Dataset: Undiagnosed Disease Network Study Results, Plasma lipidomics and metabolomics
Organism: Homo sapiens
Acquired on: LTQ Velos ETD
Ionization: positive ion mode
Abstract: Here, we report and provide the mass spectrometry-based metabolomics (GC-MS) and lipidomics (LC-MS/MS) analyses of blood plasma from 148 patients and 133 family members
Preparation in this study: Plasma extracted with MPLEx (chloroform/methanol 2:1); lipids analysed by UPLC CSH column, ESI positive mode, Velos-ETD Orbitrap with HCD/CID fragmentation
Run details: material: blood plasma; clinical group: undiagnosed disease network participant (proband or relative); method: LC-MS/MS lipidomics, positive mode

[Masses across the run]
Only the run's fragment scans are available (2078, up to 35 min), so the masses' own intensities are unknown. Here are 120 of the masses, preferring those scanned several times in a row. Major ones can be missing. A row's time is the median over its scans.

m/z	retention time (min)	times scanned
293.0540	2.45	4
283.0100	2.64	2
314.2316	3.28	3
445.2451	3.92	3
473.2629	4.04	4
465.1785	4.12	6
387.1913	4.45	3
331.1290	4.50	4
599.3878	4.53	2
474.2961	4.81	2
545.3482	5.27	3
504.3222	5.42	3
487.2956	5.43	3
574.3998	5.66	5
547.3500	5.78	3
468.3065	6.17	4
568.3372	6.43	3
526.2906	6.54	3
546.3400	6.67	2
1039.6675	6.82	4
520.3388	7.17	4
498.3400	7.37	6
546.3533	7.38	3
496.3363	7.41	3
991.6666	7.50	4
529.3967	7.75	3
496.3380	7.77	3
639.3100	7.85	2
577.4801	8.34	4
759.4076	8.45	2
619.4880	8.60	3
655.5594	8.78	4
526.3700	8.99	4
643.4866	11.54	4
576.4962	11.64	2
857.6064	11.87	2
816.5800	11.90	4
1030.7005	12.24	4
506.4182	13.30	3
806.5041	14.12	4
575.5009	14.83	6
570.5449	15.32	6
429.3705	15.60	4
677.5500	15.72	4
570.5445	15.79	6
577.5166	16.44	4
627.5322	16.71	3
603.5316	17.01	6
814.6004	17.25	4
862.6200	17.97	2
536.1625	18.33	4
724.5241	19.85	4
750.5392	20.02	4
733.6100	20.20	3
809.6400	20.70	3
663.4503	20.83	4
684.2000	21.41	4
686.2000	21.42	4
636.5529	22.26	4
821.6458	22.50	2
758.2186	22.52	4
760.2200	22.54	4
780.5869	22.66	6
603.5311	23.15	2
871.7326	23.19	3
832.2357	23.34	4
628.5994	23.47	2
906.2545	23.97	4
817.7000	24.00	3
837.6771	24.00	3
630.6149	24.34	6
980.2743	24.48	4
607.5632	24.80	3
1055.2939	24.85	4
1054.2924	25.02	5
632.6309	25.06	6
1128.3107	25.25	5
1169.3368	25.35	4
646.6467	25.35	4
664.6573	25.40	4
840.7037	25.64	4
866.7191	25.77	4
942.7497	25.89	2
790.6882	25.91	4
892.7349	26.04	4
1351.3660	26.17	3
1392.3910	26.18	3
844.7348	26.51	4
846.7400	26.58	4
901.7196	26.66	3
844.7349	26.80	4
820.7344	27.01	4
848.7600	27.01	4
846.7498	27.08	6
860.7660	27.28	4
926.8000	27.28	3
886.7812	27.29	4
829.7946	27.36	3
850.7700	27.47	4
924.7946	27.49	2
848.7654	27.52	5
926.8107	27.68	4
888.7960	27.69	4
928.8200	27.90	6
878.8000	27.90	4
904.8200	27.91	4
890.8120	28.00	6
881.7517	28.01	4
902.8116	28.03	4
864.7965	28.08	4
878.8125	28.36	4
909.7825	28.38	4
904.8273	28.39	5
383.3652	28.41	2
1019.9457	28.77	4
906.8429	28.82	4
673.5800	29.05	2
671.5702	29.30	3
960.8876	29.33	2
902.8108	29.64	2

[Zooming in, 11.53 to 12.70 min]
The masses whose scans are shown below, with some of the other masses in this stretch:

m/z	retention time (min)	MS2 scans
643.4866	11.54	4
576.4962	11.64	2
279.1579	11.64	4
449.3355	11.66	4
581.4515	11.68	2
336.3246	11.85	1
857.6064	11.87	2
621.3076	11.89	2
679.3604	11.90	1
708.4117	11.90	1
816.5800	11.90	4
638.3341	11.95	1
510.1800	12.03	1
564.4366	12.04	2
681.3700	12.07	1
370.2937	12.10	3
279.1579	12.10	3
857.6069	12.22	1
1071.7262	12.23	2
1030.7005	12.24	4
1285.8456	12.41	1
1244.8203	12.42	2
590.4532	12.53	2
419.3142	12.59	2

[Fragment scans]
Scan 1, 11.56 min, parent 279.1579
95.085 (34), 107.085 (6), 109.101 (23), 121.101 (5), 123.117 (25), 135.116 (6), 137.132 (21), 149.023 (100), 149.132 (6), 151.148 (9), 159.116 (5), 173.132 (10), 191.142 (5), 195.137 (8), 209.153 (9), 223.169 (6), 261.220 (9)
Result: Likely formula C16H22O4 ([M+H]+, ion C16H23O4+). This scan alone may not settle the call.
Chance of each structure for C16H22O4 [M+H]+:
- Dibutyl phthalate, CCCCOC(=O)c1ccccc1C(=O)OCCCC: 7%
- Diisobutyl phthalate, CC(C)COC(=O)c1ccccc1C(=O)OCC(C)C: 4%
- other: 89%
Peak assignments:
- 223.169 C14H23O2+ (C2O2 lost)
- 209.153 C13H21O2+ (C3H2O2 lost)
- 195.137 C12H19O2+ (C4H4O2 lost)
- 191.142 C13H19O+ (C3H4O3 lost)
- 173.132 C13H17+ (C3H6O4 lost)
- 159.116 C12H15+ (C4H8O4 lost)
- 151.148 C11H19+ (C5H4O4 lost)
- 149.132 C11H17+ (C5H6O4 lost)
- 149.023 C8H5O3+ (C8H18O lost)
- 137.132 C10H17+ (C6H6O4 lost)
- 135.116 C10H15+ (C6H8O4 lost)
- 123.117 C9H15+ (C7H8O4 lost)
- 121.101 C9H13+ (C7H10O4 lost)
- 109.101 C8H13+ (C8H10O4 lost)
- 107.085 C8H11+ (C8H12O4 lost)
- 95.085 C7H11+ (C9H12O4 lost)

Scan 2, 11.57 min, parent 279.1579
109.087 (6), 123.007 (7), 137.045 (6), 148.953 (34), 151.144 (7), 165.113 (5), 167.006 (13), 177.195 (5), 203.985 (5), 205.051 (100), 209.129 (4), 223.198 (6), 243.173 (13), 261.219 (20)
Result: The ion is C16H23O4+. This scan alone may not settle the call. Some main peaks are unassigned, so the spectrum may be mixed.

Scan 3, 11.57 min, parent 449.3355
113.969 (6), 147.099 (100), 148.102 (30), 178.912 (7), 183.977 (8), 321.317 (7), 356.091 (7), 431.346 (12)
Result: Best ion formula, uncertain: C26H45N2O4+. This scan alone may not settle the call. Some main peaks are unassigned, so the spectrum may be mixed.

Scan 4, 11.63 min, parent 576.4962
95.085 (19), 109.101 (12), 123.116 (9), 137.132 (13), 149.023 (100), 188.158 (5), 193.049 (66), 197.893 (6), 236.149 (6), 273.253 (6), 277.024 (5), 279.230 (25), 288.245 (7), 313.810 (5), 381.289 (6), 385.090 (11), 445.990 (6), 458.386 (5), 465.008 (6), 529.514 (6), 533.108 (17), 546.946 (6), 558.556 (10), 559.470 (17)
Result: Best ion formula, uncertain: C36H66NO4+.
Chance of each structure for C36H62O4 [M+NH4]+:
- FAHFA 18:2/18:2, CCCCCC=CCC=CCCCCCCCC(=O)OC(C=CCC=CCCCCC)CCCCCCC(=O)O: 6%
- CCCCCC=CCC=CCCCCCCCC(=O)OC(CC=CCC=CCCCCCCCC(=O)O)CCC: 4%
- other: 90%
Peak assignments:
- 559.470 C36H63O4+ (NH3 lost)
- 279.230 C18H31O2+
- 193.049 C10H9O4+
- 149.023 C8H5O3+
- 137.132 C10H17+
- 123.116 C9H15+
- 109.101 C8H13+
- 95.085 C7H11+

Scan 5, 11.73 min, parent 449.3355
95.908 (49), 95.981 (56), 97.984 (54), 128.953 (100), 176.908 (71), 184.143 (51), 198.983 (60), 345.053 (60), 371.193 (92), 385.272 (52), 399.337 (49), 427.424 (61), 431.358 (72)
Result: Best ion formula, uncertain: C26H45N2O4+. This scan alone may not settle the call. Some main peaks are unassigned, so the spectrum may be mixed.

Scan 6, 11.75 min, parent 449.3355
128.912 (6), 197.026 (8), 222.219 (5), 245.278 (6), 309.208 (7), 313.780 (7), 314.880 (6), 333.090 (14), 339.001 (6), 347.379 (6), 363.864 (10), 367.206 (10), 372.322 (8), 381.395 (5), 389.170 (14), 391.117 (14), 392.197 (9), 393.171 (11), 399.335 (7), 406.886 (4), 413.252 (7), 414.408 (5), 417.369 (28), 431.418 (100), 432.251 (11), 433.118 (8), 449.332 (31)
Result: Best ion formula, uncertain: C26H45N2O4+. This scan alone may not settle the call. Some main peaks are unassigned, so the spectrum may be mixed.

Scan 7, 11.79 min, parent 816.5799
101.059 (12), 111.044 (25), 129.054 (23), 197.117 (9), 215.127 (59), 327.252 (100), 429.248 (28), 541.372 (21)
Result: Low-mass fragments fit 129.054 C6H9O3+, 111.044 C6H7O2+, 101.059 C5H9O2+.

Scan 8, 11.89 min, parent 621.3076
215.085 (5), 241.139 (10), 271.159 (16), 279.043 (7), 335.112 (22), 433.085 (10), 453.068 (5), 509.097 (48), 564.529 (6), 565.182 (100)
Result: The ion is C33H51O7P2+. This scan alone may not settle the call. Some main peaks are unassigned, so the spectrum may be mixed.

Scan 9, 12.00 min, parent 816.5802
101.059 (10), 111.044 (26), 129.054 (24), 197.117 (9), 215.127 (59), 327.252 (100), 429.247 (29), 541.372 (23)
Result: Low-mass fragments fit 129.054 C6H9O3+, 111.044 C6H7O2+, 101.059 C5H9O2+.

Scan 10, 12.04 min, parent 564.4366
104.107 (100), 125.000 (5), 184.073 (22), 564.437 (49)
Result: Likely formula C30H62NO6P ([M+H]+, ion C30H63NO6P+). Likely class: Glycerophospholipids.
Peak assignments:
- 564.437 C30H63NO6P+ (precursor)
- 184.073 C5H15NO4P+
- 125.000 C2H6O4P+
- 104.107 C5H14NO+

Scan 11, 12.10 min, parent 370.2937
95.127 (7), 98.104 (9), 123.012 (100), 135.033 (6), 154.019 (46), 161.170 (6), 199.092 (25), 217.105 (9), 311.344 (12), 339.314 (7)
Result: Best ion formula, uncertain: C21H40NO4+. This scan alone may not settle the call. Some main peaks are unassigned, so the spectrum may be mixed.

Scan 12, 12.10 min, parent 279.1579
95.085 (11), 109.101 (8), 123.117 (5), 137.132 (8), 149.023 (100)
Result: Tentatively Dibutyl phthalate, CCCCOC(=O)c1ccccc1C(=O)OCCCC or a related isomer (C16H22O4, [M+H]+). Likely class: Benzene and substituted derivatives.
Peak assignments:
- 149.023 C8H5O3+ (C8H18O lost)
- 137.132 C10H17+ (C6H6O4 lost)
- 123.117 C9H15+ (C7H8O4 lost)
- 109.101 C8H13+ (C8H10O4 lost)
- 95.085 C7H11+ (C9H12O4 lost)

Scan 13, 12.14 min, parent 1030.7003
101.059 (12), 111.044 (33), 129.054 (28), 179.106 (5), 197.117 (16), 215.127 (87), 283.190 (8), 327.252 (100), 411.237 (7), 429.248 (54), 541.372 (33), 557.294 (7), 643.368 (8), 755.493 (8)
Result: Low-mass fragments fit 129.054 C6H9O3+, 111.044 C6H7O2+, 101.059 C5H9O2+.

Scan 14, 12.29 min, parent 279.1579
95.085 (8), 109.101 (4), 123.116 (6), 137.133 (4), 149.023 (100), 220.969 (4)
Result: Tentatively Dibutyl phthalate, CCCCOC(=O)c1ccccc1C(=O)OCCCC or a related isomer (C16H22O4, [M+H]+). Likely class: Benzene and substituted derivatives.
Peak assignments:
- 149.023 C8H5O3+ (C8H18O lost)
- 137.133 C10H17+ (C6H6O4 lost)
- 123.116 C9H15+ (C7H8O4 lost)
- 109.101 C8H13+ (C8H10O4 lost)
- 95.085 C7H11+ (C9H12O4 lost)

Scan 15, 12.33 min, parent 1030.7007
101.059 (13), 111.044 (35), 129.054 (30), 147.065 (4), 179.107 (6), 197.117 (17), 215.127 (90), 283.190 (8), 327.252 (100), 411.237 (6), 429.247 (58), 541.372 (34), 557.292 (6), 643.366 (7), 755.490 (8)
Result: Low-mass fragments fit 129.054 C6H9O3+, 111.044 C6H7O2+, 101.059 C5H9O2+.

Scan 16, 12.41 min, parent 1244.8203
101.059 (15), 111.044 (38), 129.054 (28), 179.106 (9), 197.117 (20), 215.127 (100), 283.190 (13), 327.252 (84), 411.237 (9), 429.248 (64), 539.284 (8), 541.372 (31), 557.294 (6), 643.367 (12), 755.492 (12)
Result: Low-mass fragments fit 129.054 C6H9O3+, 111.044 C6H7O2+, 101.059 C5H9O2+.

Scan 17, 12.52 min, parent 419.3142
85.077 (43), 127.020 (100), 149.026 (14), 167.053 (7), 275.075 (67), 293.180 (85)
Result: Best ion formula, uncertain: C26H43O4+. This scan alone may not settle the call. Some main peaks are unassigned, so the spectrum may be mixed.

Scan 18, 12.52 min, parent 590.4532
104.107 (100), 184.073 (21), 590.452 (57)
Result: Tentatively the lipid LPC O-24:2 (C32H64NO6P, [M+H]+).
Peak assignments:
- 590.452 C32H65NO6P+ (precursor)
- 184.073 C5H15NO4P+
- 104.107 C5H14NO+

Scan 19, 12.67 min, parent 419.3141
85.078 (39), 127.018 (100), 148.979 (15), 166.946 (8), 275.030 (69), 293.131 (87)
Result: The ion is C26H43O4+. This scan alone may not settle the call. Some main peaks are unassigned, so the spectrum may be mixed.

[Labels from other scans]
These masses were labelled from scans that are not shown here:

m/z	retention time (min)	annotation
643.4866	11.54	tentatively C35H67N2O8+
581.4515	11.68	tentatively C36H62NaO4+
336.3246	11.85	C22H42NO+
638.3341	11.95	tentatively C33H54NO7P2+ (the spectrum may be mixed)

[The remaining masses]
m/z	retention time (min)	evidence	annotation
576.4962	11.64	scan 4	tentatively C36H66NO4+
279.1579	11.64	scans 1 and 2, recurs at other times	probably C16H22O4 [M+H]+ (perhaps background, or a peak's tail)
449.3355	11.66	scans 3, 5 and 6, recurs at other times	tentatively C26H45N2O4+ (the spectrum may be mixed) (perhaps background, or a peak's tail)
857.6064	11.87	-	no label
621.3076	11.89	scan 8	probably C33H51O7P2+ (the spectrum may be mixed)
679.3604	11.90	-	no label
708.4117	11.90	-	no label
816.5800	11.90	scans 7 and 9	no label
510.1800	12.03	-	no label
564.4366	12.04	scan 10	probably C30H62NO6P [M+H]+
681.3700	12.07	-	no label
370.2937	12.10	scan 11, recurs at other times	tentatively C21H40NO4+ (the spectrum may be mixed) (perhaps background, or a peak's tail)
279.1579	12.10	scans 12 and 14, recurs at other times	tentatively Dibutyl phthalate or an isomer, C16H22O4 [M+H]+, usually a lab contaminant (perhaps background, or a peak's tail)
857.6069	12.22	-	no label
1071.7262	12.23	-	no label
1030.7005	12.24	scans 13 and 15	no label
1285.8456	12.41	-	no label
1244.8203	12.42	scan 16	no label
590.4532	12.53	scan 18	tentatively LPC O-24:2, C32H64NO6P [M+H]+
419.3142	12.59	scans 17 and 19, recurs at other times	tentatively C26H43O4+ (the spectrum may be mixed) (perhaps background, or a peak's tail)